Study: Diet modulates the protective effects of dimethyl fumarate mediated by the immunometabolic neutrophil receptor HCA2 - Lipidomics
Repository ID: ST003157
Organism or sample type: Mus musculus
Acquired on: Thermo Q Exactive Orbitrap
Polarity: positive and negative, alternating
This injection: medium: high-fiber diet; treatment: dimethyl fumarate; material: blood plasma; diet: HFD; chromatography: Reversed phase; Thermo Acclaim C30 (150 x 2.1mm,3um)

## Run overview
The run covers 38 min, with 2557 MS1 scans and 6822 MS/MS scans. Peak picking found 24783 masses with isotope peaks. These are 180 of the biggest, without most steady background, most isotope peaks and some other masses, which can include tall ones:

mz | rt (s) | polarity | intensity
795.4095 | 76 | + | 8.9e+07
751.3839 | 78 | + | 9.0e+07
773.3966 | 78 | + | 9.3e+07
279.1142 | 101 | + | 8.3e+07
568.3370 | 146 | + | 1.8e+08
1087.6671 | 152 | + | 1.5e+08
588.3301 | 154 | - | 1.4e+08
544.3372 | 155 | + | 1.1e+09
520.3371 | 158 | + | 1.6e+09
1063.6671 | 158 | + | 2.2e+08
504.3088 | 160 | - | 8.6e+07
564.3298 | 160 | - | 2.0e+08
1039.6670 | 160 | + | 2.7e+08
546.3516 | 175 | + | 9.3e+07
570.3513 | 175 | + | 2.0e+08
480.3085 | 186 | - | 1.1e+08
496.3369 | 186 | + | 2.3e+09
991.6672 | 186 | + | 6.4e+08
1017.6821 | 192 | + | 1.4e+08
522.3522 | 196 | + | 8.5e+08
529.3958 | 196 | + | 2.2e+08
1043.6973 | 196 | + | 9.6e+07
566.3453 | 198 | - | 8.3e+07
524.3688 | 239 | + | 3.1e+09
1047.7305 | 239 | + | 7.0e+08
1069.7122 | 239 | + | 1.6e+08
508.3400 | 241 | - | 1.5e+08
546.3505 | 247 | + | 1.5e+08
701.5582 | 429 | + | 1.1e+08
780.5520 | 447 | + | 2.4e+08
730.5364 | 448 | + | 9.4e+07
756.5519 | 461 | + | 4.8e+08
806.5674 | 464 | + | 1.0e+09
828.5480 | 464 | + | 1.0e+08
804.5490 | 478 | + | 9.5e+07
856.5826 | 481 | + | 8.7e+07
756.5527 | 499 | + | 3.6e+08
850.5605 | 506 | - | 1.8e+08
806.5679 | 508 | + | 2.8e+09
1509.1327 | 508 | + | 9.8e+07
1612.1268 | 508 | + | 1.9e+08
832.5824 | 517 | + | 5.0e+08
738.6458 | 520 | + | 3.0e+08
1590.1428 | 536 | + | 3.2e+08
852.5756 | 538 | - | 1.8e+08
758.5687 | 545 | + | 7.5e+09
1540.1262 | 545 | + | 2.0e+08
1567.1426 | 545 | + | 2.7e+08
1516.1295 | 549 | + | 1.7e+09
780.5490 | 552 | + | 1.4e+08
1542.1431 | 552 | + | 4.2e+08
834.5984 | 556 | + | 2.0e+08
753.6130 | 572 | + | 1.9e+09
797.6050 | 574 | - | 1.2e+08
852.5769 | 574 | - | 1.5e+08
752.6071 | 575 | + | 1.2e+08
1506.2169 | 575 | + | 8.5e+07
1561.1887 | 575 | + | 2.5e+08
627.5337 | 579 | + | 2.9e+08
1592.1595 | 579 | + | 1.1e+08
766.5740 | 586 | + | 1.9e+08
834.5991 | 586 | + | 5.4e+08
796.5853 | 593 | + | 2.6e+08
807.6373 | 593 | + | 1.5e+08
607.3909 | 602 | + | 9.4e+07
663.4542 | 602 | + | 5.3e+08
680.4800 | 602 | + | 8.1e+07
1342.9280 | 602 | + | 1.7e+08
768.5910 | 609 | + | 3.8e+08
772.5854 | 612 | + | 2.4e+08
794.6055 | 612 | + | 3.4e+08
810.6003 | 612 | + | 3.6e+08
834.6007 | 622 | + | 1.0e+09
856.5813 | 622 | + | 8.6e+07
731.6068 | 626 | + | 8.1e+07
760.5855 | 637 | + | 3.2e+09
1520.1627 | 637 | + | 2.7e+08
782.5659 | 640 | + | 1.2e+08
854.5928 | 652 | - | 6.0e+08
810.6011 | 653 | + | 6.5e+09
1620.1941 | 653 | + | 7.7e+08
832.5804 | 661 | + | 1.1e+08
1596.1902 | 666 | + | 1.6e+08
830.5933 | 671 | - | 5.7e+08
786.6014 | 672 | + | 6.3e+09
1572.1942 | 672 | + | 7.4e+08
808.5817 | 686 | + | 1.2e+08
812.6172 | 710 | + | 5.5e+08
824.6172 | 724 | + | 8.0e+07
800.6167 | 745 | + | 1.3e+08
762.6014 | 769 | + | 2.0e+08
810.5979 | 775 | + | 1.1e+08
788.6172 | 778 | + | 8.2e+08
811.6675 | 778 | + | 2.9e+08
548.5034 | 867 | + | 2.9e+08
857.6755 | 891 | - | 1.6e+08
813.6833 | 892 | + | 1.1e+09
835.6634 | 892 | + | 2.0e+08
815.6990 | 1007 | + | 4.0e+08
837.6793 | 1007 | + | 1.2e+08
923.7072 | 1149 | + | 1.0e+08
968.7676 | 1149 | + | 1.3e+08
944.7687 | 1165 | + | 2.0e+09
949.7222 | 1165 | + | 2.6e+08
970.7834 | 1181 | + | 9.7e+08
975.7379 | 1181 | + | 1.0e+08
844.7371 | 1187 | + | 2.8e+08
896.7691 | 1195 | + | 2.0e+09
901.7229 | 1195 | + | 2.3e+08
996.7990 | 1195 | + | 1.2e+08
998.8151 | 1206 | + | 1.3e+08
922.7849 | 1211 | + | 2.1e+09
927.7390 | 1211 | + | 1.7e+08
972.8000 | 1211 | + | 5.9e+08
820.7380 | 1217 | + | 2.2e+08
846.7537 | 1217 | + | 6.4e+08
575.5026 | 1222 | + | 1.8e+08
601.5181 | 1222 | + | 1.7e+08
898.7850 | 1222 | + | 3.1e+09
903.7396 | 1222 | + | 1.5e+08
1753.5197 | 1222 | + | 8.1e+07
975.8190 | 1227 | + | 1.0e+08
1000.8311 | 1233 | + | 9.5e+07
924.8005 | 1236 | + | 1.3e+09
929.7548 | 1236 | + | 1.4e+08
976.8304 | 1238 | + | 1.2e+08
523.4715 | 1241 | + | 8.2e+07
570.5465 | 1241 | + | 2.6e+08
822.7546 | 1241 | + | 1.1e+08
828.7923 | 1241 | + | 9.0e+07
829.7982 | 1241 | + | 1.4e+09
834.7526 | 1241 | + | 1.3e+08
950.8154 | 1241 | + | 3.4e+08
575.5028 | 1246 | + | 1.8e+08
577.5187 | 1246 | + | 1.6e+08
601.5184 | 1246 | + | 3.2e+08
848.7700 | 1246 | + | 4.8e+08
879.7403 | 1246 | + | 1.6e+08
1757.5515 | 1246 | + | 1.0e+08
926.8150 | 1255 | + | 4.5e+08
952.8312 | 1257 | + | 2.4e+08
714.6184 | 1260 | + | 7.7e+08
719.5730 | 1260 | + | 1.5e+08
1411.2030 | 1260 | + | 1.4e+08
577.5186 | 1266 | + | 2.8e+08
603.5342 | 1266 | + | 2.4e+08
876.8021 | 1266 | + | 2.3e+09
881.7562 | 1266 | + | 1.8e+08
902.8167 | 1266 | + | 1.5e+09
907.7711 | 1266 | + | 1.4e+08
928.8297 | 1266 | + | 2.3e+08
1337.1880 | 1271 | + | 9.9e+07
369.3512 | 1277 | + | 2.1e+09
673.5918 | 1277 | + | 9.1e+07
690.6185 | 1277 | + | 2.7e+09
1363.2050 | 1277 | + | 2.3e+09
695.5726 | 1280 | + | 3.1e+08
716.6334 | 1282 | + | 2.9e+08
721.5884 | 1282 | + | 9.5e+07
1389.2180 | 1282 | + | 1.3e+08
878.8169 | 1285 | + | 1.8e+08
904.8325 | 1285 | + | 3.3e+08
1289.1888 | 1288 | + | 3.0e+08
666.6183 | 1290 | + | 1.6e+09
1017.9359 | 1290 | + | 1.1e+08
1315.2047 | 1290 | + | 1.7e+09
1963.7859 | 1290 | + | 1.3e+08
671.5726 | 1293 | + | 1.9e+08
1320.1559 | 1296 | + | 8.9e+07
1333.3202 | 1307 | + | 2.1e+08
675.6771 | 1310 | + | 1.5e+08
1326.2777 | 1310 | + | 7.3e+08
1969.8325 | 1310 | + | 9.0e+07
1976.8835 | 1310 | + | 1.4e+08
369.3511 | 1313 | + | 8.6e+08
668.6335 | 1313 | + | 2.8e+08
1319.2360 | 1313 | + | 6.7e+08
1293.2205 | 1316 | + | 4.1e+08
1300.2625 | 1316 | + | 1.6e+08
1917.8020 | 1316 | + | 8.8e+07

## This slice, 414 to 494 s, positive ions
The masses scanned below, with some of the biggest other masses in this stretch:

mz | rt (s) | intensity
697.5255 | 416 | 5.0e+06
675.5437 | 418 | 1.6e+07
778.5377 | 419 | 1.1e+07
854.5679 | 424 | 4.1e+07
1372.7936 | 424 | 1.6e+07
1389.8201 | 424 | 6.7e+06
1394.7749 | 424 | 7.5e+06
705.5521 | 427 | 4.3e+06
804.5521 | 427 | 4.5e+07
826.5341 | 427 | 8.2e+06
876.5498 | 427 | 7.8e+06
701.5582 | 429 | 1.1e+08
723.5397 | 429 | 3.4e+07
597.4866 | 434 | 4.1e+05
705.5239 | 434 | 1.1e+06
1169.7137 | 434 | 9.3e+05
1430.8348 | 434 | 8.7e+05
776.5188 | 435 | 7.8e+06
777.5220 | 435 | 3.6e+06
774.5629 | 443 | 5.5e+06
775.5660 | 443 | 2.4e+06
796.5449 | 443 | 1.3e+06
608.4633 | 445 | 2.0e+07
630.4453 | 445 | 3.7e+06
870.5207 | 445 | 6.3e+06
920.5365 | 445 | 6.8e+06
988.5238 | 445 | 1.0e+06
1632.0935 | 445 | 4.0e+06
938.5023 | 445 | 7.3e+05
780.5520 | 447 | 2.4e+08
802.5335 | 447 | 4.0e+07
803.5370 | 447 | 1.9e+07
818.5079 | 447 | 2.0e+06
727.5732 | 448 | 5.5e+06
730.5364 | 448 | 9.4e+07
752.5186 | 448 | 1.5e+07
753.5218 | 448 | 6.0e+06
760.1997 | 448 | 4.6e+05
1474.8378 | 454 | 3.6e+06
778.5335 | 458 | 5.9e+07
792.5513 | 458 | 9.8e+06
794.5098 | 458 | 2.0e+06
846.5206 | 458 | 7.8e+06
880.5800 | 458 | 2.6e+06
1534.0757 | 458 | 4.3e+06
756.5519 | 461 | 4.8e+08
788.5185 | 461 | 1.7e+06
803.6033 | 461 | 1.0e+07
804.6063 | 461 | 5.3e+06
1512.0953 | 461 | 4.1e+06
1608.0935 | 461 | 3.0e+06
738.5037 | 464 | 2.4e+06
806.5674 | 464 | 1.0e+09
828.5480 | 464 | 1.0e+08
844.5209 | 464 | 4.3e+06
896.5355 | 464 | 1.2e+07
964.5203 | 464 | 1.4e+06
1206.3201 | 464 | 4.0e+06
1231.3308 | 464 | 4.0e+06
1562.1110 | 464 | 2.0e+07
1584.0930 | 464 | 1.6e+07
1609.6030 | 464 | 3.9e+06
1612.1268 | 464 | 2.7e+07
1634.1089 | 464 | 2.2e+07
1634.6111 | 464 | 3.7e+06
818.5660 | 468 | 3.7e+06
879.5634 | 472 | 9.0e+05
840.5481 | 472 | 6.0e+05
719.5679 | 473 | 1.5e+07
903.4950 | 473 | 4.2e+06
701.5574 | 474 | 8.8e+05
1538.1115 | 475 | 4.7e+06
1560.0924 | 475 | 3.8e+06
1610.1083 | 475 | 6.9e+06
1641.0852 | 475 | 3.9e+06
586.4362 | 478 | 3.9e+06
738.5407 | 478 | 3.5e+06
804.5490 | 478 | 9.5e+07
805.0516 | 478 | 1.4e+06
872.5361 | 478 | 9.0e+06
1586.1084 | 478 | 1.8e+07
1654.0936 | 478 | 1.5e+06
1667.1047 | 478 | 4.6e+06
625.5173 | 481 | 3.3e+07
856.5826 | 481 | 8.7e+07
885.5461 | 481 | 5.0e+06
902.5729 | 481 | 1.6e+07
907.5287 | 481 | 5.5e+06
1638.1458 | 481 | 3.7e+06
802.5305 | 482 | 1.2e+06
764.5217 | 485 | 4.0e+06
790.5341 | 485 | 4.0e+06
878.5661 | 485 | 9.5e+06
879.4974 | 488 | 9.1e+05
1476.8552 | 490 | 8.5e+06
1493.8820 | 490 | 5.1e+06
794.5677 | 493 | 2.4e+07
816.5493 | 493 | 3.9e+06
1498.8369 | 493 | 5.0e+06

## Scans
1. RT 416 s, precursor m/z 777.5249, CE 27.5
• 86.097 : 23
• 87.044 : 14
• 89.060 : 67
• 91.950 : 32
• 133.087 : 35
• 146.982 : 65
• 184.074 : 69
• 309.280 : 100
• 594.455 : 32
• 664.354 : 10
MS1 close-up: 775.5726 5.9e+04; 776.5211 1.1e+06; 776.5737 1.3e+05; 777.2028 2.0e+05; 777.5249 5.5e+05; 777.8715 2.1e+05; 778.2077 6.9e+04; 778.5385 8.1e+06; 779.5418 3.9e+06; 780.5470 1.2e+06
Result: [M+Na]+ of PC 34:4, C42H76NO8P. What was isolated is the M+1 isotope of that ion. Confidence 0.91.

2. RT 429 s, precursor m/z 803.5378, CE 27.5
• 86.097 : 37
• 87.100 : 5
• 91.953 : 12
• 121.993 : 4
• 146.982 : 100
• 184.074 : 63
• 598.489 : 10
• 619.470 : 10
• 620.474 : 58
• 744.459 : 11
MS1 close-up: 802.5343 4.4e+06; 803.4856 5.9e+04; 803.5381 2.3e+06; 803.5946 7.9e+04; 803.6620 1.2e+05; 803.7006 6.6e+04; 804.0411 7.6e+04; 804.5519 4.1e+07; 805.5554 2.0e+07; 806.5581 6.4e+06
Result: Probably PC 36:5, C44H78NO8P, as [M+Na]+. What was isolated is the M+1 isotope of that ion. Confidence 0.76.

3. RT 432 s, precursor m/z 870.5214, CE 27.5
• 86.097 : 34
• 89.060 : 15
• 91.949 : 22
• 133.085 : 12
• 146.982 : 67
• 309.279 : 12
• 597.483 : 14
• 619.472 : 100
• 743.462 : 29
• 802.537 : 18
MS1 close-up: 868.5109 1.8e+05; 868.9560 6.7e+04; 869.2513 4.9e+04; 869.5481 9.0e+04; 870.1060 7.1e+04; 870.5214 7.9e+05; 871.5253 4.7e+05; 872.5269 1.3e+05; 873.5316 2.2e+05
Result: Small ions: 89.060 C4H9O2+, 86.097 C5H12N+. Commonly read as 86.097 (leucine or isoleucine immonium), though other structures fit.

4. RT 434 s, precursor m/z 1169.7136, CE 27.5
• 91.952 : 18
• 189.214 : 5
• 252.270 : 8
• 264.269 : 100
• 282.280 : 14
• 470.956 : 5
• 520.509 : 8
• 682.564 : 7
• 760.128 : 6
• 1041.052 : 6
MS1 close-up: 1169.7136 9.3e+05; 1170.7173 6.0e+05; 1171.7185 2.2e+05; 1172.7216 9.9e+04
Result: Tentatively CCCCCCCCCCCCCC=CC(O)C(COC1OC(CO)C(OC2OC(CO)C(O)C(OC3(C(=O)O)CC(O)C(NC(=O)CO)C(C(O)C(O)CO)O3)C2O)C(O)C1O)NC(=O)CCCCCCCCCCCCCCC or a related isomer (C57H104N2O22, [M+H]+). Confidence 0.51.
Assigned peaks: 682.564 C40H76NO7+; 470.956 C12H7O20+; 282.280 C18H36NO+; 264.269 C18H34N+; 252.270 C17H34N+
Candidates for C57H104N2O22 [M+H]+, with the chance of each: CCCCCCCCCCCCCC=CC(O)C(COC1OC(CO)C(OC2OC(CO)C(O)C(OC3(C(=O)O)CC(O)C(NC(=O)CO)C(C(O)C(O)CO)O3)C2O)C(O)C1O)NC(=O)CCCCCCCCCCCCCCC (0.16); none of these (0.84)

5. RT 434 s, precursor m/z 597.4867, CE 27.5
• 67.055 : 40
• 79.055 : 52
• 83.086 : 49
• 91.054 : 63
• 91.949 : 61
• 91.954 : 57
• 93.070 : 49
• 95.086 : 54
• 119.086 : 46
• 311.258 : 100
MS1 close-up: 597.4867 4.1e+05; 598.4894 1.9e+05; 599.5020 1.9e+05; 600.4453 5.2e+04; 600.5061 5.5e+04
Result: Small ions: 119.086 C9H11+, 95.086 C7H11+, 93.070 C7H9+, 91.054 C7H7+, 83.086 C6H11+, 79.055 C6H7+, 67.055 C5H7+. Commonly read as 91.054 (benzyl or tropylium), though other structures fit.

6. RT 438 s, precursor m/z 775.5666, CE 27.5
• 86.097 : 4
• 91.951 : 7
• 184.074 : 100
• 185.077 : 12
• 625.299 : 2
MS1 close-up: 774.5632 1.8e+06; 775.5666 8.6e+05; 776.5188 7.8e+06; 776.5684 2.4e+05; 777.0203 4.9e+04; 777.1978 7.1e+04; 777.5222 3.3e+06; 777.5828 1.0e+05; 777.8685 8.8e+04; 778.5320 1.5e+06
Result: Probably PC 34:2;O, C42H80NO9P, as [M+H]+. What was isolated is the M+1 isotope of that ion. Confidence 0.75.

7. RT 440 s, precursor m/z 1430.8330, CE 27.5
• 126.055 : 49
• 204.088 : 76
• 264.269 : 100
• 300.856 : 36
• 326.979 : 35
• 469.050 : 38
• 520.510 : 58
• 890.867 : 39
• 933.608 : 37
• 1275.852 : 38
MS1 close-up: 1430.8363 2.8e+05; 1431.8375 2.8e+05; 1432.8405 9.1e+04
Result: Best ion formula, uncertain: C68H124N3O28+. Confidence 0.75.
Assigned peaks: 264.269 C18H34N+; 204.088 C8H14NO5+; 126.055 C6H8NO2+
Candidates, with the chance of each: Forssman d18:1/16:0, CCCCCCCCCCCCCC=CC(O)C(COC1OC(CO)C(OC2OC(CO)C(OC3OC(CO)C(O)C(OC4OC(CO)C(O)C(OC5OC(CO)C(O)C(O)C5NC(C)=O)C4NC(C)=O)C3O)C(O)C2O)C(O)C1O)NC(=O)CCCCCCCCCCCCCCC as [M+H]+ (0.10); CCCCCCCCCCCCCC=CC(O)C(COC1OC(CO)C(OC2OC(CO)C(O)C(OC3OC(CO)C(OC4OC(CO)C(O)C(OC5OC(CO)C(O)C(O)C5NC(C)=O)C4O)C(O)C3NC(C)=O)C2O)C(O)C1O)NC(=O)CCCCCCCCCCCCCCC as [M+H]+ (0.06); i-Forssman d18:1/16:0, CCCCCCCCCCCCCC=CC(O)C(COC1OC(CO)C(OC2OC(CO)C(O)C(OC3OC(CO)C(O)C(OC4OC(CO)C(O)C(OC5OC(CO)C(O)C(O)C5NC(C)=O)C4NC(C)=O)C3O)C2O)C(O)C1O)NC(=O)CCCCCCCCCCCCCCC as [M+H]+ (0.05); i-Forssman d18:0/16:1, CCCCCCC=CCCCCCCCC(=O)NC(COC1OC(CO)C(OC2OC(CO)C(O)C(OC3OC(CO)C(O)C(OC4OC(CO)C(O)C(OC5OC(CO)C(O)C(O)C5NC(C)=O)C4NC(C)=O)C3O)C2O)C(O)C1O)C(O)CCCCCCCCCCCCCCC as [M+H]+ (0.03); GalNAcGalGb3Cer d18:0/18:3, CCCCCC=CCC=CCC=CCCCCC(=O)NC(COC1OC(CO)C(OC2OC(CO)C(OC3OC(CO)C(O)C(OC4OC(CO)C(O)C(OC5OC(CO)C(O)C(O)C5NC(C)=O)C4O)C3O)C(O)C2O)C(O)C1O)C(O)CCCCCCCCCCCCCCC as [M+NH4]+ (0.03); none of these (0.73)

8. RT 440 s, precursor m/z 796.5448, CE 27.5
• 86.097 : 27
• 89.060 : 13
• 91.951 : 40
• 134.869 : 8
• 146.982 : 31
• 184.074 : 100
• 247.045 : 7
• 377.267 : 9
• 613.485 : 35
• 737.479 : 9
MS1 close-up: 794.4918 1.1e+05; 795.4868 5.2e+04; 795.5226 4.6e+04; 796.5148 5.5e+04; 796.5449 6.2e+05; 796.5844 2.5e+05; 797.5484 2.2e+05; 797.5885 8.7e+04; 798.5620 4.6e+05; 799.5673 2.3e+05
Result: Best ion formula, uncertain: C42H80NNaO9P+. This ion alone may not settle the call. Confidence 0.80.
Assigned peaks: 737.479 C39H71NaO9P+ (loss of C3H9N); 146.982 C2H5NaO4P+; 86.097 C5H12N+

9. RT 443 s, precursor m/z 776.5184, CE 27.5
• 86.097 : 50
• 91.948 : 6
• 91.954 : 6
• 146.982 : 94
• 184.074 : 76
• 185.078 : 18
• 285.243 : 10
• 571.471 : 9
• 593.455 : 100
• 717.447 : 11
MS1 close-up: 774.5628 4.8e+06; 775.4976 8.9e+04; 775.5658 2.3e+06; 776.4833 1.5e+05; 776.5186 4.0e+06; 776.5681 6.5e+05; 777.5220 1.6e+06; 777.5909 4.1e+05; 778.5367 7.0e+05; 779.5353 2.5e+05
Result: A weak lead: PC 34:4, C42H76NO8P, [M+Na]+. Confidence 0.52.
Assigned peaks: 717.447 C39H67NaO8P+ (loss of C3H9N); 285.243 C17H33O3+; 146.982 C2H5NaO4P+; 86.097 C5H12N+

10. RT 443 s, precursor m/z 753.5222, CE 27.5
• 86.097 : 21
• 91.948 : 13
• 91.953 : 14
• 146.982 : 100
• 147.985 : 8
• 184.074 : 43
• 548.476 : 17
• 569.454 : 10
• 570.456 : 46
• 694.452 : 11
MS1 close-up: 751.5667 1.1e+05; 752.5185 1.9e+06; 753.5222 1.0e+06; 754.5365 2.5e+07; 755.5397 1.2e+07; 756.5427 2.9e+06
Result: Probably PC 32:2, C40H76NO8P, as [M+Na]+. What was isolated is the M+1 isotope of that ion. Confidence 0.84.

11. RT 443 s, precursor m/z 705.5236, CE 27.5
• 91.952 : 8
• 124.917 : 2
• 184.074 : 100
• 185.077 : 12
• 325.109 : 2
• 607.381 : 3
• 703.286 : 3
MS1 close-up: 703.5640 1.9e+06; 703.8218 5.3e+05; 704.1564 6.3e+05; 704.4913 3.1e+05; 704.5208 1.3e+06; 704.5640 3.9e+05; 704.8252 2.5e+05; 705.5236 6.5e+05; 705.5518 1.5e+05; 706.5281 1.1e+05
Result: Probably PC 30:1, C38H74NO8P, as [M+H]+. What was isolated is the M+1 isotope of that ion. Confidence 0.85.

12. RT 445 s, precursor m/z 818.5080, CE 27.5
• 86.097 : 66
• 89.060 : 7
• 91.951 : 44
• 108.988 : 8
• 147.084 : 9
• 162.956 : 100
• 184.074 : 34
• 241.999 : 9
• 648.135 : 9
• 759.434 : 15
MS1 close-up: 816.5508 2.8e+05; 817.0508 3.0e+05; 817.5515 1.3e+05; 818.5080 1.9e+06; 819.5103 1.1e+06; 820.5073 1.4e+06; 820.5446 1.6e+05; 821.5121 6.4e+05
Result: Probably PC 36:5, C44H78NO8P, as [M+K]+. This ion alone may not settle the call. Confidence 0.83.
Assigned peaks: 759.434 C41H69KO8P+ (loss of C3H9N); 162.956 C2H5KO4P+; 86.097 C5H12N+

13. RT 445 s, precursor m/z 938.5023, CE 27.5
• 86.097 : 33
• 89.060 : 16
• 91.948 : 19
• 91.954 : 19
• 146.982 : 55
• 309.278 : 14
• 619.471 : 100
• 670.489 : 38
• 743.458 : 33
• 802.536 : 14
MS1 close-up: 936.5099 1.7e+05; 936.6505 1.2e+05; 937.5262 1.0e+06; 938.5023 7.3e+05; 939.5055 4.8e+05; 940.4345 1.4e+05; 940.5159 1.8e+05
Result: Small ions: 89.060 C4H9O2+, 86.097 C5H12N+. Commonly read as 89.060 (polyethylene glycol unit), 86.097 (leucine or isoleucine immonium), though other structures fit.

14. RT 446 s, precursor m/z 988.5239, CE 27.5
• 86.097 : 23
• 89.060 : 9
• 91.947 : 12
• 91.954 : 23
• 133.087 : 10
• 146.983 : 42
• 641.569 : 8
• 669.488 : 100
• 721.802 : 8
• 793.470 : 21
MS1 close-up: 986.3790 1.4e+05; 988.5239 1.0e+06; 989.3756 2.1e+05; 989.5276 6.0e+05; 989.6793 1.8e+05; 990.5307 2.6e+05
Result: Small ions: 89.060 C4H9O2+, 86.097 C5H12N+. Commonly read as 86.097 (leucine or isoleucine immonium), though other structures fit.

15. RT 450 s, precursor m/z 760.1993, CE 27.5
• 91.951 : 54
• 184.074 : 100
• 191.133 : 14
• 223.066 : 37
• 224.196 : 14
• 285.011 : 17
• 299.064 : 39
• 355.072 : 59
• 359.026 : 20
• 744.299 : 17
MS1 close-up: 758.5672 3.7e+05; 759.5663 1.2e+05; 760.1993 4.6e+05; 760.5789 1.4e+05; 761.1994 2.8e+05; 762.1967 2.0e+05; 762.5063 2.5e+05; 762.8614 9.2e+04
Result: Reads as siloxane background ion. This scan alone may not settle the call. Confidence 0.93.

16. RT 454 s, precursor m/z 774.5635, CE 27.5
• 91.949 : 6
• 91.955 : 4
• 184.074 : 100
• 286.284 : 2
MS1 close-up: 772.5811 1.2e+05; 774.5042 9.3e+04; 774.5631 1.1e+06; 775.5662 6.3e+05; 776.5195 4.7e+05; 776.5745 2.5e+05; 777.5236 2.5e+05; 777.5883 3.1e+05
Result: Probably PC 34:2;O, C42H80NO9P, as [M+H]+. Confidence 0.81.
Assigned peaks: 184.074 C5H15NO4P+

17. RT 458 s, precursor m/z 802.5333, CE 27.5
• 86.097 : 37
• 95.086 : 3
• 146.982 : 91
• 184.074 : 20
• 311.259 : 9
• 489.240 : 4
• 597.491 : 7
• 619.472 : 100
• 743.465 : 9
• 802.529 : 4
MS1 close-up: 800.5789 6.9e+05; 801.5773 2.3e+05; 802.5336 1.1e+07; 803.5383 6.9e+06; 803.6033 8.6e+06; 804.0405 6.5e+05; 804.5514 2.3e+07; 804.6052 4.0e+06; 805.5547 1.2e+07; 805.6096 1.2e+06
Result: This mass peaks at the same time as that of scan 12, and together they fit one molecule, C44H78NO8P, as [M+K]+ there and [M+Na]+ here. [M+Na]+ of PC 36:5, C44H78NO8P. Confidence 0.92.
Assigned peaks: 802.529 C44H78NNaO8P+ (precursor); 743.465 C41H69NaO8P+ (loss of C3H9N); 489.240 C25H39NaO6P+; 311.259 C19H35O3+; 146.982 C2H5NaO4P+; 86.097 C5H12N+

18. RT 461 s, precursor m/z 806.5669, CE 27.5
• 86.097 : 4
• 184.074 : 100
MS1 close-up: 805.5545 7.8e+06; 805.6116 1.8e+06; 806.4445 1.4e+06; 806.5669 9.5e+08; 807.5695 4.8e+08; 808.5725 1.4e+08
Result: [M+H]+ of PC 38:6, C46H80NO8P. Confidence 0.96.
Assigned peaks: 184.074 C5H15NO4P+; 86.097 C5H12N+

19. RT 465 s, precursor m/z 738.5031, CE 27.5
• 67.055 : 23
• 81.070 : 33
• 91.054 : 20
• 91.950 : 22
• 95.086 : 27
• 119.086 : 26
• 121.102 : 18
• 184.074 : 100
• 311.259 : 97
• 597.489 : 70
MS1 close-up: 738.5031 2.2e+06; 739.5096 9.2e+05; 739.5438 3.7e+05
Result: The ion is C41H73NO8P+. This scan alone may not settle the call. Confidence 0.94.
Assigned peaks: 597.489 C39H65O4+; 311.259 C19H35O3+; 184.074 C5H15NO4P+; 121.102 C9H13+; 119.086 C9H11+; 95.086 C7H11+; 91.054 C7H7+; 81.070 C6H9+; 67.055 C5H7+

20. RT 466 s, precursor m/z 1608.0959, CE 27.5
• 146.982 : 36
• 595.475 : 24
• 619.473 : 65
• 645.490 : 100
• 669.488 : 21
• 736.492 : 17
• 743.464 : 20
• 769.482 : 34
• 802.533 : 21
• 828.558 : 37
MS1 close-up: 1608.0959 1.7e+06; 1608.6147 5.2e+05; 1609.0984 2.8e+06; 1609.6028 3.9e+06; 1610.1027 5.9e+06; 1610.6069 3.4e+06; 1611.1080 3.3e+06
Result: Best ion formula, uncertain: C92H157N2O16P2+. This ion alone may not settle the call. Some main peaks are unassigned, so the spectrum may be mixed.

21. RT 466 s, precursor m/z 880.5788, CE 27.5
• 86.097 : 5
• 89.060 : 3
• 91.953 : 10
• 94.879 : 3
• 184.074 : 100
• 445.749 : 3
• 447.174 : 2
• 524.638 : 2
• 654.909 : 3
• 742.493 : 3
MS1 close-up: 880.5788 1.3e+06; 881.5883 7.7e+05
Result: Best ion formula, uncertain: C52H83NO8P+. Confidence 0.88.
Assigned peaks: 184.074 C5H15NO4P+; 86.097 C5H12N+

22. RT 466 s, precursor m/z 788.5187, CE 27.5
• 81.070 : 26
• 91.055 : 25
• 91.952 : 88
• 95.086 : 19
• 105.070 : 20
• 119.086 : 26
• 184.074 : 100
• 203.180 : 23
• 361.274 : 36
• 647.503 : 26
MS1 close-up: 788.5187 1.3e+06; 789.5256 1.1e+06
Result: Best ion formula, uncertain: C45H75NO8P+. Confidence 0.81.
Assigned peaks: 361.274 C23H37O3+; 203.180 C15H23+; 184.074 C5H15NO4P+; 119.086 C9H11+; 105.070 C8H9+; 95.086 C7H11+; 91.055 C7H7+; 81.070 C6H9+

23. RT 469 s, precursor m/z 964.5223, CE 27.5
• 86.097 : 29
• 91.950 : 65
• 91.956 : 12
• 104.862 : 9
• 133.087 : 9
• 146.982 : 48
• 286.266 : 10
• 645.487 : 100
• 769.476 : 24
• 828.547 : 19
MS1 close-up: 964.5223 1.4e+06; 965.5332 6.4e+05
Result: Small ions: 133.087 C6H13O3+, 86.097 C5H12N+. Commonly read as 86.097 (leucine or isoleucine immonium), though other structures fit.

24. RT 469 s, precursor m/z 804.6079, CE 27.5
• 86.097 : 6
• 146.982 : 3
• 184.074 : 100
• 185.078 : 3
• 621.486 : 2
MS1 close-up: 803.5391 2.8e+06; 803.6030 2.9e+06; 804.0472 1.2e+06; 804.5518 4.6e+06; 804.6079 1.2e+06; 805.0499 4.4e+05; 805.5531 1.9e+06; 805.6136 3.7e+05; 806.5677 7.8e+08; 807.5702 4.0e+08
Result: C44H87NO9P+; most likely C44H86NO9P as [M+H]+. No structure assigned. Confidence 0.74. Class: Glycerophospholipids. The spectrum may be mixed.
Assigned peaks: 184.074 C5H15NO4P+; 86.097 C5H12N+

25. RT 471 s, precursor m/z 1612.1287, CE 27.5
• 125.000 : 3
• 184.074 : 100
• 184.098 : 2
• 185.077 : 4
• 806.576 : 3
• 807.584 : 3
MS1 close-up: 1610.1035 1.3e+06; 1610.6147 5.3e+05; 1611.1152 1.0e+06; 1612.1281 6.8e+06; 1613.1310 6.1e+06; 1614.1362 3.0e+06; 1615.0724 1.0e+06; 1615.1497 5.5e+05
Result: Elutes with scan 18, and the two masses fit one molecule, C46H80NO8P, as [M+H]+ there and [2M+H]+ here. Probably PC 38:6, C46H80NO8P, as [2M+H]+. This ion alone may not settle the call. Confidence 0.79.
Assigned peaks: 184.074 C5H15NO4P+

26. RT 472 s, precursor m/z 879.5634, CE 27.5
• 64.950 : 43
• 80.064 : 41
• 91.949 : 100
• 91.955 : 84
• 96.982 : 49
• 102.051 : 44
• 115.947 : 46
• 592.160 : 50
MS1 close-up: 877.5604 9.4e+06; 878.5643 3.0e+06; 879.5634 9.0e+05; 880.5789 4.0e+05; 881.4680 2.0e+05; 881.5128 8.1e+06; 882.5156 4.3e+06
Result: Best ion formula, uncertain: C50H82NNaO8P+. What was isolated is the M+1 isotope of that ion.

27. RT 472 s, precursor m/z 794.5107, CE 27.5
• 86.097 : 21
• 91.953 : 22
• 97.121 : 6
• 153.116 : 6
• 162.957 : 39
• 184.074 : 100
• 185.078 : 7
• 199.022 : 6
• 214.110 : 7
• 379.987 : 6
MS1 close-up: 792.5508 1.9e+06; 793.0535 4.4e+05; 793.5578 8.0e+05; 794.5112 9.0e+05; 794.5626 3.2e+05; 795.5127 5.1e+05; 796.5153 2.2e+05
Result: Probably PC 34:3, C42H78NO8P, as [M+K]+. This ion alone may not settle the call. Confidence 0.88.
Assigned peaks: 162.957 C2H5KO4P+; 86.097 C5H12N+

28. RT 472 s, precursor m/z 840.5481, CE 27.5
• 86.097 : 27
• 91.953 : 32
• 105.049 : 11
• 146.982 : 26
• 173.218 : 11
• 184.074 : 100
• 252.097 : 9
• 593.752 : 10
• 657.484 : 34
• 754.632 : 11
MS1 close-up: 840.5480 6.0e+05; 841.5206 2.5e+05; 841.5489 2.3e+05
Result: Best ion formula, uncertain: C47H80NNaO8P+. Confidence 0.77.
Assigned peaks: 252.097 C7H20NNaO5P+; 146.982 C2H5NaO4P+; 86.097 C5H12N+

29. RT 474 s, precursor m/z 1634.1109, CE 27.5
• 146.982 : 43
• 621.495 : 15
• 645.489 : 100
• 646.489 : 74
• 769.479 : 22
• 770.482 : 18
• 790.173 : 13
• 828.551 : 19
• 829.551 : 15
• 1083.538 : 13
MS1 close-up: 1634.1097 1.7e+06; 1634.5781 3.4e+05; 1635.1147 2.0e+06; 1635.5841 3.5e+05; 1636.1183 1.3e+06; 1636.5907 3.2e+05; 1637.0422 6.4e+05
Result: Best ion formula, uncertain: C92H160N2NaO16P2+. This ion alone may not settle the call. Some main peaks are unassigned, so the spectrum may be mixed.

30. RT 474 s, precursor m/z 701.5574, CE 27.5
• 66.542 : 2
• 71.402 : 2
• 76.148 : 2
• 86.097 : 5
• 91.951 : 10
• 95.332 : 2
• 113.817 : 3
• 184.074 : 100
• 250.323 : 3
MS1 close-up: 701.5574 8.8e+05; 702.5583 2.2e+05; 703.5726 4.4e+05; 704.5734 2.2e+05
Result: Probably SM 34:2;O2, C39H77N2O6P, as [M+H]+. Confidence 0.83.
Assigned peaks: 184.074 C5H15NO4P+; 86.097 C5H12N+

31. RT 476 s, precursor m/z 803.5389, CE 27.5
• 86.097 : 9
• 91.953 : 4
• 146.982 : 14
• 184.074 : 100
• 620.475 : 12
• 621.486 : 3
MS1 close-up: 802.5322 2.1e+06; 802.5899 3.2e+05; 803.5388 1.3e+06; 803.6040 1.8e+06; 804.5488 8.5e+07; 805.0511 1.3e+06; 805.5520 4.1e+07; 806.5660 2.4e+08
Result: The ion is C44H78NNaO8P+. What was isolated is the M+1 isotope of that ion. Confidence 0.96. The spectrum may be mixed.

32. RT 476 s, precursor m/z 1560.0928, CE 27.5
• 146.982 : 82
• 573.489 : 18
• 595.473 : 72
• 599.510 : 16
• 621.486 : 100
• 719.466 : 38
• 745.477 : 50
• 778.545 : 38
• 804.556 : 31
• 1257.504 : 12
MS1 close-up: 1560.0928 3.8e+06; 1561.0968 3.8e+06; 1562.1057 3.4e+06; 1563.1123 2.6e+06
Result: Best ion formula, uncertain: C88H157N2O16P2+. This ion alone may not settle the call. Some main peaks are unassigned, so the spectrum may be mixed.

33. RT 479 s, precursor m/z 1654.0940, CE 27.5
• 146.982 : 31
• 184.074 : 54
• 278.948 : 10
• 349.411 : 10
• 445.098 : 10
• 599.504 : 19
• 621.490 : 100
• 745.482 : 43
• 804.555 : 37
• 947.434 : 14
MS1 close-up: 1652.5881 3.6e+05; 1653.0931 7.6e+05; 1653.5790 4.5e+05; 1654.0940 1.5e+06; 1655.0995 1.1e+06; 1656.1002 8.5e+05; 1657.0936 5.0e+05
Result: Best ion formula, uncertain: C94H156N2NaO16P2+. This ion alone may not settle the call. Some main peaks are unassigned, so the spectrum may be mixed.

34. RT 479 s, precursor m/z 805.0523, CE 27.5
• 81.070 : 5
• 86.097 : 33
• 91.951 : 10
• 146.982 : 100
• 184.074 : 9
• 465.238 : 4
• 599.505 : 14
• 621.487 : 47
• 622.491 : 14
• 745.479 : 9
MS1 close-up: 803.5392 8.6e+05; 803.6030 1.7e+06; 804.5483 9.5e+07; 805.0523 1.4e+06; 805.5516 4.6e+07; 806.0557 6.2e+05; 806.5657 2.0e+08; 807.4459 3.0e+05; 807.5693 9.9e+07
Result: Small ions: 86.097 C5H12N+, 81.070 C6H9+. The spectrum may be mixed.

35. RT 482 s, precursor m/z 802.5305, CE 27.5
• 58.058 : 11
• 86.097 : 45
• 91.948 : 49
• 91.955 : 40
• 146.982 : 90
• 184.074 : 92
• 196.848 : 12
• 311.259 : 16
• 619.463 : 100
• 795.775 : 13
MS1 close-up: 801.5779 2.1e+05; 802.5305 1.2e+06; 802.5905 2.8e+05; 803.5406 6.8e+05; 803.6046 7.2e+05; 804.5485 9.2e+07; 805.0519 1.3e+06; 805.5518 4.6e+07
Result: The ion is C44H78NNaO8P+. This scan alone may not settle the call. Confidence 0.94.
Assigned peaks: 146.982 C2H5NaO4P+; 86.097 C5H12N+

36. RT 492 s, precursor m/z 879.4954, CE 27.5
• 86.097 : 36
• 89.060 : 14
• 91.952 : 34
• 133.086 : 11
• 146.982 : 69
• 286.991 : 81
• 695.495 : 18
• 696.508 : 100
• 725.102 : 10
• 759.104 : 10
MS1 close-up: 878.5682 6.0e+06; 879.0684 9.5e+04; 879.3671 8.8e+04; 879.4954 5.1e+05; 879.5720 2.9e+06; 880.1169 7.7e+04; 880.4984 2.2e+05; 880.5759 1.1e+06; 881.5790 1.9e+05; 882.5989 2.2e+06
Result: Small ions: 89.060 C4H9O2+, 86.097 C5H12N+. Commonly read as 86.097 (leucine or isoleucine immonium), though other structures fit. The spectrum may be mixed.

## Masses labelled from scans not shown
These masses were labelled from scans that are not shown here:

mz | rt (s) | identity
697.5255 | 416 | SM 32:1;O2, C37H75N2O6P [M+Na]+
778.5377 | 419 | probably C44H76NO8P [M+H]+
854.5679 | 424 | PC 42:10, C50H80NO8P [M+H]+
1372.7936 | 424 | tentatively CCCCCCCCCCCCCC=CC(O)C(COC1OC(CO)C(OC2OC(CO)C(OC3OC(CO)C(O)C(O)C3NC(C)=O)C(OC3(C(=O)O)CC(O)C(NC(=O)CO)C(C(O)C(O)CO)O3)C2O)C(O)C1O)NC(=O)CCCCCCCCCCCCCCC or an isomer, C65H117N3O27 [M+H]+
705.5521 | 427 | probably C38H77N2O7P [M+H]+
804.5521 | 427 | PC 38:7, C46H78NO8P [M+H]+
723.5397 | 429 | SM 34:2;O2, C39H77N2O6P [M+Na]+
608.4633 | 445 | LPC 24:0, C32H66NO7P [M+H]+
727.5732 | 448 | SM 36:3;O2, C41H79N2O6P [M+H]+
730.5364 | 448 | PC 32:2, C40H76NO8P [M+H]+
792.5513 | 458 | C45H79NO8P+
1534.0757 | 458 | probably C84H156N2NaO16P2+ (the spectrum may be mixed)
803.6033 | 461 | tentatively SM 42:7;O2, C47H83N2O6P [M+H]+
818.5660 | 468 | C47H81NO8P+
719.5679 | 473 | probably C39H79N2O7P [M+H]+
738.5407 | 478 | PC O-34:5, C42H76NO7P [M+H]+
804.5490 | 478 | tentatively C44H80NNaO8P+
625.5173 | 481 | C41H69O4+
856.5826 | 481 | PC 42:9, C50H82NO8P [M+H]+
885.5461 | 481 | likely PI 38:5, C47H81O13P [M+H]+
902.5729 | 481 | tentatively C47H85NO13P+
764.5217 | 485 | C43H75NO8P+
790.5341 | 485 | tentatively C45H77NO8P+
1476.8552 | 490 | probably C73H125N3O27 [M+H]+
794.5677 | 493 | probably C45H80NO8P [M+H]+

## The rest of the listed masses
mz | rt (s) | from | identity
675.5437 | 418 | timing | probably [M+H]+ of the molecule that gives 697.5255 (SM 32:1;O2)
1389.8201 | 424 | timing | probably [M+NH4]+ of the molecule that gives 1372.7936 (C65H117N3O27)
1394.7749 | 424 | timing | probably [M+Na]+ of the molecule that gives 1372.7936 (C65H117N3O27)
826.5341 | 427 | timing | probably [M+Na]+ of the molecule that gives 804.5521 (PC 38:7)
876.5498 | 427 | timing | probably [M+Na]+ of the molecule that gives 854.5679 (PC 42:10)
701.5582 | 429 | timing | probably [M+H]+ of the molecule that gives 723.5397 (SM 34:2;O2)
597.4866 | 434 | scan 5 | unassigned
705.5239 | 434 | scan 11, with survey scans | probably an isotope peak of 704.5209
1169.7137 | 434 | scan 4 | tentatively CCCCCCCCCCCCCC=CC(O)C(COC1OC(CO)C(OC2OC(CO)C(O)C(OC3(C(=O)O)CC(O)C(NC(=O)CO)C(C(O)C(O)CO)O3)C2O)C(O)C1O)NC(=O)CCCCCCCCCCCCCCC or an isomer, C57H104N2O22 [M+H]+
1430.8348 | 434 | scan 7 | tentatively C68H124N3O28+
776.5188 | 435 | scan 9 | tentatively PC 34:4, C42H76NO8P [M+Na]+
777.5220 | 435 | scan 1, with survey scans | probably an isotope peak of 776.5188
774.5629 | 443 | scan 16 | likely PC 34:2;O, C42H80NO9P [M+H]+
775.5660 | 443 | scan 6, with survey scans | probably an isotope peak of 774.5629
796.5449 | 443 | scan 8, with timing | probably [M+Na]+ of the molecule that gives 774.5629 (likely PC 34:2;O)
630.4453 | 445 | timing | probably [M+Na]+ of the molecule that gives 608.4633 (LPC 24:0)
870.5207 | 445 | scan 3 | unassigned
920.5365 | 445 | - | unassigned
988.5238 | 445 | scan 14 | unassigned
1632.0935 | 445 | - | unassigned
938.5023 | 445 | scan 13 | unassigned
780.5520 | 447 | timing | probably [M+H]+ of the molecule that gives 802.5335 (PC 36:5)
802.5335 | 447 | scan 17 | PC 36:5, C44H78NO8P [M+Na]+
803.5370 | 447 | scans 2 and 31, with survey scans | probably an isotope peak of 802.5335
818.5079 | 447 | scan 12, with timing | probably [M+K]+ of the molecule that gives 802.5335 (PC 36:5)
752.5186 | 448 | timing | probably [M+Na]+ of the molecule that gives 730.5364 (PC 32:2)
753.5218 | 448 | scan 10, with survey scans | probably an isotope peak of 752.5186
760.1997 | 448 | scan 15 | probably a siloxane background ion
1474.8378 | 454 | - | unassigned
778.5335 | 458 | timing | probably [M+Na]+ of the molecule that gives 794.5098 (likely PC 34:3)
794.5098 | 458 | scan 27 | likely PC 34:3, C42H78NO8P [M+K]+
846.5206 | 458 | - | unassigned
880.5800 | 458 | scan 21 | tentatively C52H83NO8P+
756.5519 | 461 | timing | probably [M+H]+ of the molecule that gives 794.5098 (likely PC 34:3)
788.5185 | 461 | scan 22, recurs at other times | tentatively C45H75NO8P+ (perhaps background, or a peak's tail)
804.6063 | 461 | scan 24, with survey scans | probably an isotope peak of 803.6033, and not the ion that its scan alone suggests
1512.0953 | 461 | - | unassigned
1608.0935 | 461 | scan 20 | tentatively C92H157N2O16P2+ (the spectrum may be mixed)
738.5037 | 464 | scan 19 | probably C41H73NO8P+
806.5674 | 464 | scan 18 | PC 38:6, C46H80NO8P [M+H]+
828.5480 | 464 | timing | probably [M+Na]+ of the molecule that gives 806.5674 (PC 38:6)
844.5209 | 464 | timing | probably [M+K]+ of the molecule that gives 806.5674 (PC 38:6)
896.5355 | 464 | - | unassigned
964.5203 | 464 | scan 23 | unassigned
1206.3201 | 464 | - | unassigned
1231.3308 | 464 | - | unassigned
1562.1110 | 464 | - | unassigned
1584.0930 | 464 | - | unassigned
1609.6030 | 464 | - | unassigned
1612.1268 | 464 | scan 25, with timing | probably [2M+H]+ of the molecule that gives 806.5674 (PC 38:6)
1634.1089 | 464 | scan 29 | tentatively C92H160N2NaO16P2+ (the spectrum may be mixed)
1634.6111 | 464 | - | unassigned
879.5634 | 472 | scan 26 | perhaps an isotope peak of C50H82NNaO8P+
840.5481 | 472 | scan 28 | tentatively C47H80NNaO8P+
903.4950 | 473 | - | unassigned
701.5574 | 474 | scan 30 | likely SM 34:2;O2, C39H77N2O6P [M+H]+
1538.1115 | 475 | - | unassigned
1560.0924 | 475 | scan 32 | tentatively C88H157N2O16P2+ (the spectrum may be mixed)
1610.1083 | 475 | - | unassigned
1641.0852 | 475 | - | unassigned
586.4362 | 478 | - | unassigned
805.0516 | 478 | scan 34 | unassigned
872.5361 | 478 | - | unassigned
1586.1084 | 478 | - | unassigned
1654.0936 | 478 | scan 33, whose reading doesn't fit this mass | unassigned
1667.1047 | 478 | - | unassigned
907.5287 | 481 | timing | probably [M+Na]+ of the molecule that gives 885.5461 (likely PI 38:5)
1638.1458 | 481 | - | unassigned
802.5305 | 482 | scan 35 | probably C44H78NNaO8P+
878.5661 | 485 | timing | probably [M+Na]+ of the molecule that gives 856.5826 (PC 42:9)
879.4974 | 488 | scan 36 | unassigned
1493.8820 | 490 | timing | probably [M+NH4]+ of the molecule that gives 1476.8552 (C73H125N3O27)
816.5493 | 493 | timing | probably [M+Na]+ of the molecule that gives 794.5677 (C45H80NO8P)
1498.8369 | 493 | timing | probably [M+Na]+ of the molecule that gives 1476.8552 (C73H125N3O27)

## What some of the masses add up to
- At 416 s, 2 masses probably come from one molecule, SM 32:1;O2 (C37H75N2O6P): 697.5255 [M+Na]+ and 675.5437 [M+H]+.
- At 424 s, 2 masses probably come from one molecule, PC 42:10 (C50H80NO8P): 854.5679 [M+H]+ and 876.5498 [M+Na]+.
- At 424 s, 3 masses probably come from one molecule, tentatively CCCCCCCCCCCCCC=CC(O)C(COC1OC(CO)C(OC2OC(CO)C(OC3OC(CO)C(O)C(O)C3NC(C)=O)C(OC3(C(=O)O)CC(O)C(NC(=O)CO)C(C(O)C(O)CO)O3)C2O)C(O)C1O)NC(=O)CCCCCCCCCCCCCCC or an isomer (C65H117N3O27): 1372.7936 [M+H]+, 1394.7749 [M+Na]+ and 1389.8201 [M+NH4]+.
- At 427 s, 2 masses probably come from one molecule, PC 38:7 (C46H78NO8P): 804.5521 [M+H]+ and 826.5341 [M+Na]+.
- At 429 s, 2 masses probably come from one molecule, SM 34:2;O2 (C39H77N2O6P): 723.5397 [M+Na]+ and 701.5582 [M+H]+.
- At 443 s, 2 masses probably come from one molecule, likely PC 34:2;O (C42H80NO9P): 774.5629 [M+H]+ and 796.5449 [M+Na]+.
- At 445 s, 2 masses probably come from one molecule, LPC 24:0 (C32H66NO7P): 608.4633 [M+H]+ and 630.4453 [M+Na]+.
- At 447 s, 3 masses probably come from one molecule, PC 36:5 (C44H78NO8P): 802.5335 [M+Na]+, 780.5520 [M+H]+ and 818.5079 [M+K]+.
- At 448 s, 2 masses probably come from one molecule, PC 32:2 (C40H76NO8P): 730.5364 [M+H]+ and 752.5186 [M+Na]+.
- At 458 s, 3 masses probably come from one molecule, likely PC 34:3 (C42H78NO8P): 794.5098 [M+K]+, 756.5519 [M+H]+ and 778.5335 [M+Na]+.
- At 464 s, 4 masses probably come from one molecule, PC 38:6 (C46H80NO8P): 806.5674 [M+H]+, 828.5480 [M+Na]+, 844.5209 [M+K]+ and 1612.1268 [2M+H]+.
- At 481 s, 2 masses probably come from one molecule, PC 42:9 (C50H82NO8P): 856.5826 [M+H]+ and 878.5661 [M+Na]+.
- At 481 s, 2 masses probably come from one molecule, likely PI 38:5 (C47H81O13P): 885.5461 [M+H]+ and 907.5287 [M+Na]+.
- At 490 s, 3 masses probably come from one molecule, C73H125N3O27: 1476.8552 [M+H]+, 1498.8369 [M+Na]+ and 1493.8820 [M+NH4]+.
- At 493 s, 2 masses probably come from one molecule, C45H80NO8P: 794.5677 [M+H]+ and 816.5493 [M+Na]+.